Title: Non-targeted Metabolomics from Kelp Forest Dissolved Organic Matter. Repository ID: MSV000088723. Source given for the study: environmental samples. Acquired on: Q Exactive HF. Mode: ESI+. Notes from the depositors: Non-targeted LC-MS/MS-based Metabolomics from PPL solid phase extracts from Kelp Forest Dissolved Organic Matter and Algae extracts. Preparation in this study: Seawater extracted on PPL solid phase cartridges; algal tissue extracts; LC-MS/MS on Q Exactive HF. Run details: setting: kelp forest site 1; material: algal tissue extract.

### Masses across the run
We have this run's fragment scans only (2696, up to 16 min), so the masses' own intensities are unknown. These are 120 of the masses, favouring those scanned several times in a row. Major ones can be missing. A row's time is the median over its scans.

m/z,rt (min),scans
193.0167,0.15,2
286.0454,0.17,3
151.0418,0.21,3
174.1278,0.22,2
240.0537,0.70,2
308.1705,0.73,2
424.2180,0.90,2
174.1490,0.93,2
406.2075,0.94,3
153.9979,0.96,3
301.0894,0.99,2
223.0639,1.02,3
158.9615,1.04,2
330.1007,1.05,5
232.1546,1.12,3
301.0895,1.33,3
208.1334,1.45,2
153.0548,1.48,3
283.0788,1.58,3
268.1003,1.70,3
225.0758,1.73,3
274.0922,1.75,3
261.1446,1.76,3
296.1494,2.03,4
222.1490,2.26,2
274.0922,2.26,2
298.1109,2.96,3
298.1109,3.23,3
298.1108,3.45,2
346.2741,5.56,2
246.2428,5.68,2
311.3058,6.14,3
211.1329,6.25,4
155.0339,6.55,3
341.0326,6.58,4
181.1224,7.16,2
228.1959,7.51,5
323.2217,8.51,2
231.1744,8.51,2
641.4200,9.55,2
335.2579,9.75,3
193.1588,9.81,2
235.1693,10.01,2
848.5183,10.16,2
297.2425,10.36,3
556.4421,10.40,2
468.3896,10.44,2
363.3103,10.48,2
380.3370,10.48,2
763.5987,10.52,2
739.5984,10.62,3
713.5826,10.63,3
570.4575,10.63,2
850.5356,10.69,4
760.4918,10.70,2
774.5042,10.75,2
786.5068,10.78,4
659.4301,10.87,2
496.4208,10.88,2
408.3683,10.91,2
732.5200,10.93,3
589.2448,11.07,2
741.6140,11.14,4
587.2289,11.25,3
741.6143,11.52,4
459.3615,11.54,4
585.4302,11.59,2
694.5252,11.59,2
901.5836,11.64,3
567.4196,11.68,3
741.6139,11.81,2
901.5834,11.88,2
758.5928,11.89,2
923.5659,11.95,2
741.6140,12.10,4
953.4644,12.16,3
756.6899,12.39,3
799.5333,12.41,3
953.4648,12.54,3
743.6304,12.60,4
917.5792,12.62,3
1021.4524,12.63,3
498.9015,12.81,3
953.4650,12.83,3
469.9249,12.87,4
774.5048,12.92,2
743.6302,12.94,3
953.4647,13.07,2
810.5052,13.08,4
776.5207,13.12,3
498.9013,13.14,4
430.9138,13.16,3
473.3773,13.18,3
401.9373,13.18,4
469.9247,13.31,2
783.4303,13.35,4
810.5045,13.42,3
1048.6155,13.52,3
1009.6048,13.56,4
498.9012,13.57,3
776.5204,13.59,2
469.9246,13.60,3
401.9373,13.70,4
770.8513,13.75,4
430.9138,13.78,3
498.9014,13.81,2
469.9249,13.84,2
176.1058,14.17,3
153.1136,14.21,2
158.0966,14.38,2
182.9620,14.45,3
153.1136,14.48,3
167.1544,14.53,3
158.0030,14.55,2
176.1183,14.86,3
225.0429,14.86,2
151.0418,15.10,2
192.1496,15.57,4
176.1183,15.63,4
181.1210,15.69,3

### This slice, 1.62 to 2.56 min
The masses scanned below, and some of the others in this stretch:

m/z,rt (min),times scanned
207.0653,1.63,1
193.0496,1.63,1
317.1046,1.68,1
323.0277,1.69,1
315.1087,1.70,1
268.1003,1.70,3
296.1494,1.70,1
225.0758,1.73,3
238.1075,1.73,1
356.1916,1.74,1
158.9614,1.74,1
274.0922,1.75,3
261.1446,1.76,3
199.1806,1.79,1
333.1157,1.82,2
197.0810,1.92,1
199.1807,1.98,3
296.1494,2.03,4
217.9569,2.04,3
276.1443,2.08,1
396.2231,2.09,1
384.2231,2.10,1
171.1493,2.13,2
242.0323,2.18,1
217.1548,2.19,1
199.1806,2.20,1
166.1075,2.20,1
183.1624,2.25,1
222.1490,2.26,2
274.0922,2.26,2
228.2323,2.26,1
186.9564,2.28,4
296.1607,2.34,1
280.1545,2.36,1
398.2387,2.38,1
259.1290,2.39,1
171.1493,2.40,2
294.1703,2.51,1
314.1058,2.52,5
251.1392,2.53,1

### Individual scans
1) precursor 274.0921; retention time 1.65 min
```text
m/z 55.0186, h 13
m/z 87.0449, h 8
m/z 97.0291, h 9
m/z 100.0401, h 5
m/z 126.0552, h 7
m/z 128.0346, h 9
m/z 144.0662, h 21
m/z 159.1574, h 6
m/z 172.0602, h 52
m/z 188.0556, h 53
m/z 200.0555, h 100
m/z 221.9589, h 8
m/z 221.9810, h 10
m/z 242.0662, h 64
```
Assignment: Fragment formulas: 242.0662 C10H12NO6+, 200.0555 C8H10NO5+, 188.0556 C7H10NO5+, 172.0602 C7H10NO4+. Ion C11H16NO7+, likely [M+H]+ of C11H15NO7; structure open.

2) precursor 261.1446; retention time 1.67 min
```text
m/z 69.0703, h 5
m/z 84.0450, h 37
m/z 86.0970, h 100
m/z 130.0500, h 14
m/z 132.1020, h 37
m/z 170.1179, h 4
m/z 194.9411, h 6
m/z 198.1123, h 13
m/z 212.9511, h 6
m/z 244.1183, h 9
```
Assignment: Losses: C5H7NO3 (pyroglutamic acid) to 132.1020. Marker ions: 86.0970 leucine/isoleucine immonium. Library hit: gamma-Glutamylleucine; C11H20N2O5; [M+H]+; C(=O)(CCC(N)C(=O)O)NC(CC(C)C)C(=O)O. A positional isomer or stereoisomer could give the same spectrum.

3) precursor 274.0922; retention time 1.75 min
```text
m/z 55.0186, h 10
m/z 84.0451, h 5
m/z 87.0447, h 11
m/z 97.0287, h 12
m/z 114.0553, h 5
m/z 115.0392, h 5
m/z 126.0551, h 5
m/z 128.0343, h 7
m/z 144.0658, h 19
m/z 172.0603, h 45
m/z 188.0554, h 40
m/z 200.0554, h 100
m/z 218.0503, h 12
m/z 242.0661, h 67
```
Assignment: Precursor loses CH4O to 242.0661. Peaks explained: 242.0661 C10H12NO6+, 200.0554 C8H10NO5+, 172.0603 C7H10NO4+. Ion C11H16NO7+, likely [M+H]+ of C11H15NO7; structure open.

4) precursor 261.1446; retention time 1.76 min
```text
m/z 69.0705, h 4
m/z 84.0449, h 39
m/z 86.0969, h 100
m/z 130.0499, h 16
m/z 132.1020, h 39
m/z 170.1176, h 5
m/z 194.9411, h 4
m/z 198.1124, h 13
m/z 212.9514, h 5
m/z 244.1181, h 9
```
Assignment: Neutral losses: H3N (ammonia) to 244.1181, C5H7NO3 (pyroglutamic acid) to 132.1020. Characteristic ions: 86.0969 leucine/isoleucine immonium. Level 2: gamma-Glutamylleucine | C11H20N2O5 | [M+H]+ | CC(C)CC(NC(=O)CCC(N)C(=O)O)C(=O)O Regioisomers cannot be ruled out by MS2.

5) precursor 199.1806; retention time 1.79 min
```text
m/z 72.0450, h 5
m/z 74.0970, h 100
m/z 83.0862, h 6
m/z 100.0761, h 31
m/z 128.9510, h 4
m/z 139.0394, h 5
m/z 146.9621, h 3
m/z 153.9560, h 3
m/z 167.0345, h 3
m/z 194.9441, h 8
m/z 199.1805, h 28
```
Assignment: Assigned ions: 100.0761 C5H10NO+, 83.0862 C6H11+, 74.0970 C4H12N+. Ion C11H23N2O+, likely [M+H]+ of C11H22N2O; structure open.
Ranked candidates for C11H22N2O [M+H]+:
  3-cyclohexyl-1,1-diethylurea, CCN(CC)C(=O)NC1CCCCC1 (0.20)
  not listed (0.80)

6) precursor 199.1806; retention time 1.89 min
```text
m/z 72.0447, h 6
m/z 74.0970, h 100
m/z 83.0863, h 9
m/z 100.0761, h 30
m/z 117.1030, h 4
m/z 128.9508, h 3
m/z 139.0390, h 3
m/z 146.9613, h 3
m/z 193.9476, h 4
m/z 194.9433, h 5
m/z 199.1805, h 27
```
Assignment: Assigned ions: 117.1030 C5H13N2O+, 100.0761 C5H10NO+, 83.0863 C6H11+, 74.0970 C4H12N+, 72.0447 C3H6NO+. Ion C11H23N2O+, likely [M+H]+ of C11H22N2O; structure open.
Ranked candidates for C11H22N2O [M+H]+:
  3-cyclohexyl-1,1-diethylurea, CCN(CC)C(=O)NC1CCCCC1 (0.20)
  not listed (0.80)

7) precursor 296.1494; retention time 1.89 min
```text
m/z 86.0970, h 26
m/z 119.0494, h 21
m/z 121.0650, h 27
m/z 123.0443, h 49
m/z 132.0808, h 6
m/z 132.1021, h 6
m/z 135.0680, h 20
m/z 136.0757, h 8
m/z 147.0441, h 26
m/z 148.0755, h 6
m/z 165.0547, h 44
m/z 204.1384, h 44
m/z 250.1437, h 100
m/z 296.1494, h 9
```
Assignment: Fragments: 250.1437 C14H20NO3+, 165.0547 C9H9O3+, 123.0443 C7H7O2+. Ion C15H22NO5+, likely [M+H]+ of C15H21NO5; structure open.
Ranked candidates for C15H21NO5 [M+H]+:
  CC(C)CC(NC(Cc1ccc(O)cc1)C(=O)O)C(=O)O (0.11)
  not listed (0.89)

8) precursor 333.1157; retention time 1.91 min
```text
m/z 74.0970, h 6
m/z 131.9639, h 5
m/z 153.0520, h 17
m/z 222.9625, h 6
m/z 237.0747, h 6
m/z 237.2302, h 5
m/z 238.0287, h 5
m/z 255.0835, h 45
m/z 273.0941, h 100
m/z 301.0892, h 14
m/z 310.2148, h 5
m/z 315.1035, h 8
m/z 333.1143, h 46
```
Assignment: Precursor loses C6H12O6 to 153.0520. Fragments with one fitting formula: 74.0970 C4H12N+.

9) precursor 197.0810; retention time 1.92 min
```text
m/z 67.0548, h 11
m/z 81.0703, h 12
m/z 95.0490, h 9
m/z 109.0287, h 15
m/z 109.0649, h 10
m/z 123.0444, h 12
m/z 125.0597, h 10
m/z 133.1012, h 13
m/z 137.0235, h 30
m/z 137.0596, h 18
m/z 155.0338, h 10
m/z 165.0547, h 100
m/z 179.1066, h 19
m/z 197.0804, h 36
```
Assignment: The ion is C10H13O4+.

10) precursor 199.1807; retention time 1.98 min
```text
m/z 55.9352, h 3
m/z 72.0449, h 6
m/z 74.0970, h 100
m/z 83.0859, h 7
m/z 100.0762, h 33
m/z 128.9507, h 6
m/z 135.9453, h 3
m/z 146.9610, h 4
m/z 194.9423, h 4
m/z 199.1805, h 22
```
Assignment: Assigned ions: 100.0762 C5H10NO+, 74.0970 C4H12N+. Ion C11H23N2O+, likely [M+H]+ of C11H22N2O; structure open. Likely class: Organic carbonic acids and derivatives.
Ranked candidates for C11H22N2O [M+H]+:
  3-cyclohexyl-1,1-diethylurea, CCN(CC)C(=O)NC1CCCCC1 (0.45)
  not listed (0.55)

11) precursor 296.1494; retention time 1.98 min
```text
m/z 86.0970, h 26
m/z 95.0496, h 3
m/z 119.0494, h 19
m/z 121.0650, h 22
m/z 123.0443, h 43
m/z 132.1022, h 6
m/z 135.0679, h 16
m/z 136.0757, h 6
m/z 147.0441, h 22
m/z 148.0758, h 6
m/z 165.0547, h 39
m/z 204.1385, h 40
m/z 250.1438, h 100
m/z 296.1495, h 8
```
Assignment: Peaks explained: 250.1438 C14H20NO3+, 204.1385 C13H18NO+, 123.0443 C7H7O2+. Ion C15H22NO5+, likely [M+H]+ of C15H21NO5; structure open. Likely class: Carboxylic acids and derivatives.
Ranked candidates for C15H21NO5 [M+H]+:
  CC(C)CC(NC(Cc1ccc(O)cc1)C(=O)O)C(=O)O (0.11)
  not listed (0.89)

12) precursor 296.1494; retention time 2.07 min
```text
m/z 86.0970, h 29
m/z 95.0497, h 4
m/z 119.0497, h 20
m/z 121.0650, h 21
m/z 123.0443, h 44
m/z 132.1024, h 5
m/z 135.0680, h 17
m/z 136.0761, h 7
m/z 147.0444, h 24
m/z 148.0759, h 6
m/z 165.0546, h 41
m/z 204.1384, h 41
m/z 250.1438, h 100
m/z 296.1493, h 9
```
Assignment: Fragment formulas: 250.1438 C14H20NO3+, 204.1384 C13H18NO+, 165.0546 C9H9O3+, 147.0444 C9H7O2+, 123.0443 C7H7O2+, 86.0970 C5H12N+. Ion C15H22NO5+, likely [M+H]+ of C15H21NO5; structure open. Likely class: Carboxylic acids and derivatives.
Ranked candidates for C15H21NO5 [M+H]+:
  CC(C)CC(NC(Cc1ccc(O)cc1)C(=O)O)C(=O)O (0.11)
  not listed (0.89)

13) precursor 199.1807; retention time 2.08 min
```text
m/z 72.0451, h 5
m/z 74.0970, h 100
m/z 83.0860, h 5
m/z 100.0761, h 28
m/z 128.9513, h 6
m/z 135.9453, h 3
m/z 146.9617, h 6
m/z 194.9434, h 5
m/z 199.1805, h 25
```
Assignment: Peaks explained: 100.0761 C5H10NO+, 83.0860 C6H11+, 74.0970 C4H12N+, 72.0451 C3H6NO+. Ion C11H23N2O+, likely [M+H]+ of C11H22N2O; structure open. Likely class: Organic carbonic acids and derivatives.
Ranked candidates for C11H22N2O [M+H]+:
  3-cyclohexyl-1,1-diethylurea, CCN(CC)C(=O)NC1CCCCC1 (0.45)
  not listed (0.55)

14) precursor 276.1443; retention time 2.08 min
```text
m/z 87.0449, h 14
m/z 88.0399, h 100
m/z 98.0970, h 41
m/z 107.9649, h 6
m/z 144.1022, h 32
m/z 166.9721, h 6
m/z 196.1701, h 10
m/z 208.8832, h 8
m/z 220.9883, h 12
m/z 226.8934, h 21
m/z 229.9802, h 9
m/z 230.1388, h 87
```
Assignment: Assigned ions: 230.1388 C11H20NO4+, 88.0399 C3H6NO2+. Ion C12H22NO6+, likely [M+H]+ of C12H21NO6; structure open.

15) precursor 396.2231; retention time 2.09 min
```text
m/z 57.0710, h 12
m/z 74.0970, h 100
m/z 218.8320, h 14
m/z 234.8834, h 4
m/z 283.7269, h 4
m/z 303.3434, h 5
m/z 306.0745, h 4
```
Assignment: Fragments with one fitting formula: 74.0970 C4H12N+. Formula candidates: C17H34NO9+ 0.22.

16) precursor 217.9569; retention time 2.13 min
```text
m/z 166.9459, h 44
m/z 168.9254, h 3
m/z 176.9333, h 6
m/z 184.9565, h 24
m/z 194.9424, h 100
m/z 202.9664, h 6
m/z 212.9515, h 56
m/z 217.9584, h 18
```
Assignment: Reads as inorganic or metal-containing ion.

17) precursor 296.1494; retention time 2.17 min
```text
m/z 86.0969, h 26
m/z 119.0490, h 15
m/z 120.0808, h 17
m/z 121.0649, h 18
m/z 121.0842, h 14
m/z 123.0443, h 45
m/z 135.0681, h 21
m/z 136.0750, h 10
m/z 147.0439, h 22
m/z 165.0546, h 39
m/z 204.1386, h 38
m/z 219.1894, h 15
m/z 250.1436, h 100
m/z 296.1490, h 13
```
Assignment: Fragment formulas: 250.1436 C14H20NO3+, 204.1386 C13H18NO+, 165.0546 C9H9O3+, 123.0443 C7H7O2+. Ion C15H22NO5+, likely [M+H]+ of C15H21NO5; structure open.
Ranked candidates for C15H21NO5 [M+H]+:
  CC(C)CC(NC(Cc1ccc(O)cc1)C(=O)O)C(=O)O (0.11)
  not listed (0.89)

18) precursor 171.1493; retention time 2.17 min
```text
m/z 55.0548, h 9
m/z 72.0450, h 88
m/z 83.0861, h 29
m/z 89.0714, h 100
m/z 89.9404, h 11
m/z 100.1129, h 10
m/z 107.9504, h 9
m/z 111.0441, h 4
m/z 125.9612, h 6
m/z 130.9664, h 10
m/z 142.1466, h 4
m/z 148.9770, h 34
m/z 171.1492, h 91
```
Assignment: Assigned product ions: 89.0714 C3H9N2O+, 72.0450 C3H6NO+. The ion is C9H19N2O+. Possibly formed in the source.

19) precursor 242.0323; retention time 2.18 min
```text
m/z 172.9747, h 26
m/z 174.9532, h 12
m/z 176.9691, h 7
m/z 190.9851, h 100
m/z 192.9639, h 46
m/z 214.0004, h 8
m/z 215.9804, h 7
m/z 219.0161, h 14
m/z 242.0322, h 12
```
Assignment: Reads as inorganic or metal-containing ion.

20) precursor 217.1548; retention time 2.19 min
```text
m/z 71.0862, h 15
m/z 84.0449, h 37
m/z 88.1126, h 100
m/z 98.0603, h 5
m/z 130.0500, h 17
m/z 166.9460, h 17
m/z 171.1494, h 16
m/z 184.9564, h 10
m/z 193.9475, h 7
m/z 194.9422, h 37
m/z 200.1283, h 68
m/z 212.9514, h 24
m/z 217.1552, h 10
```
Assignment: Fragment formulas: 200.1283 C10H18NO3+, 130.0500 C5H8NO3+, 88.1126 C5H14N+, 84.0449 C4H6NO+. Ion C10H21N2O3+, likely [M+H]+ of C10H20N2O3; structure open. Likely class: Carboxylic acids and derivatives.
Ranked candidates for C10H20N2O3 [M+H]+:
  2-amino-5-oxo-5-(pentylamino)pentanoic acid, CCCCCNC(=O)CCC(N)C(=O)O (0.16)
  CC(C)CCNC(=O)CCC(N)C(=O)O (in silico) (0.04)
  2-amino-5-(2-methylbutylamino)-5-oxopentanoic acid, CCC(C)CNC(=O)CCC(N)C(=O)O (in silico) (0.03)
  not listed (0.77)

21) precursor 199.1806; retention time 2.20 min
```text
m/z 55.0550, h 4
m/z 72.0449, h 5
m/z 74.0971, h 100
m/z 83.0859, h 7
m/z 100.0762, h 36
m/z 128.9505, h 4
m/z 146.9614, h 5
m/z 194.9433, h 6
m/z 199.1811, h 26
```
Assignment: Fragment formulas: 100.0762 C5H10NO+, 83.0859 C6H11+, 74.0971 C4H12N+, 72.0449 C3H6NO+. Ion C11H23N2O+, likely [M+H]+ of C11H22N2O; structure open.
Ranked candidates for C11H22N2O [M+H]+:
  3-cyclohexyl-1,1-diethylurea, CCN(CC)C(=O)NC1CCCCC1 (0.20)
  not listed (0.80)

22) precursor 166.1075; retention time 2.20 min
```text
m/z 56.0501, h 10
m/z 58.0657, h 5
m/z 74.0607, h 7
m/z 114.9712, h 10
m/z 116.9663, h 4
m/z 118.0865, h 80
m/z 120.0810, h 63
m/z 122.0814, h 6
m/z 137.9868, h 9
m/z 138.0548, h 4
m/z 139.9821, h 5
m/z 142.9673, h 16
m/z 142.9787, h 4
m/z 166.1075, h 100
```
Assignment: Fragment formulas: 122.0814 C4H12NO3+, 118.0865 C5H12NO2+, 74.0607 C3H8NO+, 56.0501 C3H6N+. The ion is C6H16NO4+.

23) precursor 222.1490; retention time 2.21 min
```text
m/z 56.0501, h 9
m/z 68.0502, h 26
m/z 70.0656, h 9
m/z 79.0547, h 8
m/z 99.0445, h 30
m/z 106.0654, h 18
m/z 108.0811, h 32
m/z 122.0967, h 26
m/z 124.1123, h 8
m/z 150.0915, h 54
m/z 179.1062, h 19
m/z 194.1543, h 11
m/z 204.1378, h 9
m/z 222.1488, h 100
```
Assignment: Fragment formulas: 150.0915 C9H12NO+, 122.0967 C8H12N+, 108.0811 C7H10N+, 106.0654 C7H8N+, 99.0445 C5H7O2+, 68.0502 C4H6N+. The ion is C13H20NO2+. Possibly formed in the source.

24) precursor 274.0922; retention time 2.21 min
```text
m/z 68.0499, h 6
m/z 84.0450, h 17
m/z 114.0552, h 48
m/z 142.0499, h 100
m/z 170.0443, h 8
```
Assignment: Assigned ions: 142.0499 C6H8NO3+, 114.0552 C5H8NO2+, 84.0450 C4H6NO+, 68.0499 C4H6N+. The ion is C11H16NO7+.

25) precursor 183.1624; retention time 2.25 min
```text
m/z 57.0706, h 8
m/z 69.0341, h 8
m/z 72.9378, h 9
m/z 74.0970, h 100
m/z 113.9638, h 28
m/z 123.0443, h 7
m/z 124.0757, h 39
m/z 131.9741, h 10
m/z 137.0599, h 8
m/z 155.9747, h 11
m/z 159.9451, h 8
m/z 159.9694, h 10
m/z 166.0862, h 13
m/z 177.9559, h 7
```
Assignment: Fragments with one fitting formula: 74.0970 C4H12N+.

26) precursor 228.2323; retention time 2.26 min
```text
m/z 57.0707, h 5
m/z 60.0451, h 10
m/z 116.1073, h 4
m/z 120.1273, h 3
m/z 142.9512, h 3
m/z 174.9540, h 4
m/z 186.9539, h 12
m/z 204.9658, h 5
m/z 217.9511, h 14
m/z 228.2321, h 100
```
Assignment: Best ion formula, uncertain: C14H30NO+. A better scan would help confirm this.

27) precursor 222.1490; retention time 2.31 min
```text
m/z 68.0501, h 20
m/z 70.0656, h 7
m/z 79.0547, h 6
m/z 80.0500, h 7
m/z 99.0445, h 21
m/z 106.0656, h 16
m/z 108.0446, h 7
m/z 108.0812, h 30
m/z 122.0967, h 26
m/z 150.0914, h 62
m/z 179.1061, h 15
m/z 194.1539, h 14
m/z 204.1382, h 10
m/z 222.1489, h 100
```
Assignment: Fragment formulas: 150.0914 C9H12NO+, 122.0967 C8H12N+, 108.0812 C7H10N+, 99.0445 C5H7O2+. The ion is C13H20NO2+. Possibly formed in the source.

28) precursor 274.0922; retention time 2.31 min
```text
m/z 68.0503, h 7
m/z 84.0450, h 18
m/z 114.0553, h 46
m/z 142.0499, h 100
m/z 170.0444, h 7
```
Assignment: Assigned product ions: 142.0499 C6H8NO3+, 114.0553 C5H8NO2+, 84.0450 C4H6NO+. The ion is C11H16NO7+.

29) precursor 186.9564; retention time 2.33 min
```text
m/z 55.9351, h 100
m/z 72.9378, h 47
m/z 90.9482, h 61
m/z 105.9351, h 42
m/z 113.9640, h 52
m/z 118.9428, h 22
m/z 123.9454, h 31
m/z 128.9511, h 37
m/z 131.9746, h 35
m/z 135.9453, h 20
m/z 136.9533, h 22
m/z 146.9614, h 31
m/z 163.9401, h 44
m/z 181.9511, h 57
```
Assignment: Reads as inorganic or metal-containing ion.

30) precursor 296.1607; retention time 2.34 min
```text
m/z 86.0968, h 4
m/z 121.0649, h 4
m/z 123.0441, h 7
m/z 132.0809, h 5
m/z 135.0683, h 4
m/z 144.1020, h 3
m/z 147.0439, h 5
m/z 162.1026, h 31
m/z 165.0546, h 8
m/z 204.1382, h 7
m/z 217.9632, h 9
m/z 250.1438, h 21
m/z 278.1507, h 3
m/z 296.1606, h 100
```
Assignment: Best ion formula, uncertain: C14H22N3O4+. A better scan would help confirm this.

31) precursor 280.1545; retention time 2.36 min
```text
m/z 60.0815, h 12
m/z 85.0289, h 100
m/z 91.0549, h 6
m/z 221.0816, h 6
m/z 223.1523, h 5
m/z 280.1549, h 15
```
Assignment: Peaks explained: 221.0816 C12H13O4+, 91.0549 C7H7+, 85.0289 C4H5O2+, 60.0815 C3H10N+. The ion is C15H22NO4+.

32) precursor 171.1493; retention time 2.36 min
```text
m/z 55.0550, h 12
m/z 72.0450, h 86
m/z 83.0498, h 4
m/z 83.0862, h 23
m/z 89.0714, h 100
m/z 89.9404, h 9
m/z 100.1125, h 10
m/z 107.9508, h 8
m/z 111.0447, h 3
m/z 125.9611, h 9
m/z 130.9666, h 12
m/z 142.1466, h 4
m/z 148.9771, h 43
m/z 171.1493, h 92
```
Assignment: Fragment formulas: 100.1125 C6H14N+, 89.0714 C3H9N2O+, 83.0862 C6H11+, 72.0450 C3H6NO+, 55.0550 C4H7+. Ion C9H19N2O+, likely [M+H]+ of C9H18N2O; structure open.
Ranked candidates for C9H18N2O [M+H]+:
  3-Cyclohexyl-1,1-dimethylurea, CN(C)C(=O)NC1CCCCC1 (0.38)
  not listed (0.62)

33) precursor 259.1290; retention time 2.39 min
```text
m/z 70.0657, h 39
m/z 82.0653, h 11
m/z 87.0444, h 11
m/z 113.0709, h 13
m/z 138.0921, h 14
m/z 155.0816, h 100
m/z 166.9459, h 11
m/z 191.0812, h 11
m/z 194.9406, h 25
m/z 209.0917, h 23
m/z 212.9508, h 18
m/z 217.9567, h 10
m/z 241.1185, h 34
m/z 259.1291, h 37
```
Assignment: Peaks explained: 241.1185 C11H17N2O4+, 191.0812 C10H11N2O2+, 155.0816 C7H11N2O2+, 138.0921 C8H12NO+, 113.0709 C5H9N2O+, 70.0657 C4H8N+. The ion is C11H19N2O5+.

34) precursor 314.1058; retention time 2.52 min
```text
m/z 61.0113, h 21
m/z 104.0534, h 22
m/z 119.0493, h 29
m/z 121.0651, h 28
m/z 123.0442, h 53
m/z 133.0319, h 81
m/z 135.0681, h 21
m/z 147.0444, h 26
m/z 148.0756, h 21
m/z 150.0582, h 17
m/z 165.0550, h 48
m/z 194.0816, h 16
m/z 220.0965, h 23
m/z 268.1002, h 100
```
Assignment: Precursor loses CH2O2 to 268.1002. Assigned product ions: 268.1002 C13H18NO3S+, 165.0550 C9H9O3+, 133.0319 C5H9O2S+, 123.0442 C7H7O2+, 121.0651 C8H9O+, 119.0493 C8H7O+. [M+H]+ of C14H19NO5S, probably CSCCC(NC(Cc1ccc(O)cc1)C(=O)O)C(=O)O.
Ranked candidates for C14H19NO5S [M+H]+:
  CSCCC(NC(Cc1ccc(O)cc1)C(=O)O)C(=O)O (0.70)
  not listed (0.30)

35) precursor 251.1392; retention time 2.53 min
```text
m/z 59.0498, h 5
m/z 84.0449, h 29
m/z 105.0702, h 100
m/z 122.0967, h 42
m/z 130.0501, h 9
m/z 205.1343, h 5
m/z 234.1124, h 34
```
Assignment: Peaks explained: 234.1124 C13H16NO3+, 122.0967 C8H12N+, 105.0702 C8H9+, 84.0449 C4H6NO+. Ion C13H19N2O3+, likely [M+H]+ of C13H18N2O3; structure open.
Ranked candidates for C13H18N2O3 [M+H]+:
  2-amino-5-oxo-5-(2-phenylethylamino)pentanoic acid, NC(CCC(=O)NCCc1ccccc1)C(=O)O (in silico) (0.23)
  not listed (0.77)

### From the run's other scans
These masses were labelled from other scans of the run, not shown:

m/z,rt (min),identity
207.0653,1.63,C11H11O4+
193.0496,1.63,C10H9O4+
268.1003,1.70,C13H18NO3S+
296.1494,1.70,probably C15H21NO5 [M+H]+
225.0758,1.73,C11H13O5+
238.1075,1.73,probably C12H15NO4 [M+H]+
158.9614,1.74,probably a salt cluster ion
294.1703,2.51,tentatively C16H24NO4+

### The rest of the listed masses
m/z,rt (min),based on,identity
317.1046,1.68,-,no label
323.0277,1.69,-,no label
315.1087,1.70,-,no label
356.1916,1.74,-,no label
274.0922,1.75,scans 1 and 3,probably C11H15NO7 [M+H]+
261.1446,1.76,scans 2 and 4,"putatively gamma-Glutamylleucine or an isomer, C11H20N2O5 [M+H]+"
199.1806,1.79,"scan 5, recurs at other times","probably C11H22N2O [M+H]+ (perhaps background, or a peak's tail)"
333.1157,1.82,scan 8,no label
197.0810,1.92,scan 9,C10H13O4+
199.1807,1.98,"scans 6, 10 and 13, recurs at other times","probably C11H22N2O [M+H]+ (perhaps background, or a peak's tail)"
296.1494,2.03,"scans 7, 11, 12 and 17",probably C15H21NO5 [M+H]+
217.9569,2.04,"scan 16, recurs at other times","probably an inorganic or metal-containing ion (perhaps background, or a peak's tail)"
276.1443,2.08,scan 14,probably C12H21NO6 [M+H]+
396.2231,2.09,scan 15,no label
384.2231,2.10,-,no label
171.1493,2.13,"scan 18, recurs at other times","C9H19N2O+ (perhaps background, or a peak's tail)"
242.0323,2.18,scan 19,probably an inorganic or metal-containing ion
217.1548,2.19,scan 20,probably C10H20N2O3 [M+H]+
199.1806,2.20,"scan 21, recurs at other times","probably C11H22N2O [M+H]+ (perhaps background, or a peak's tail)"
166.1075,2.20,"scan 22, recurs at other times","probably C6H16NO4+ (perhaps background, or a peak's tail)"
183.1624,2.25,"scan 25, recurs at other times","no label (perhaps background, or a peak's tail)"
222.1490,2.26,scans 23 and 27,C13H20NO2+
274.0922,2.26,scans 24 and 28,C11H16NO7+
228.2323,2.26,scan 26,tentatively C14H30NO+
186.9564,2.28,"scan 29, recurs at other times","probably an inorganic or metal-containing ion (perhaps background, or a peak's tail)"
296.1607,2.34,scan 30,tentatively C14H22N3O4+
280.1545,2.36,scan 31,C15H22NO4+
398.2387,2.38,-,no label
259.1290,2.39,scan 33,C11H19N2O5+
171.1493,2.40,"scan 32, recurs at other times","probably C9H18N2O [M+H]+ (perhaps background, or a peak's tail)"
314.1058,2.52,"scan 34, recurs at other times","likely CSCCC(NC(Cc1ccc(O)cc1)C(=O)O)C(=O)O, C14H19NO5S [M+H]+ (perhaps background, or a peak's tail)"
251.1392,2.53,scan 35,probably C13H18N2O3 [M+H]+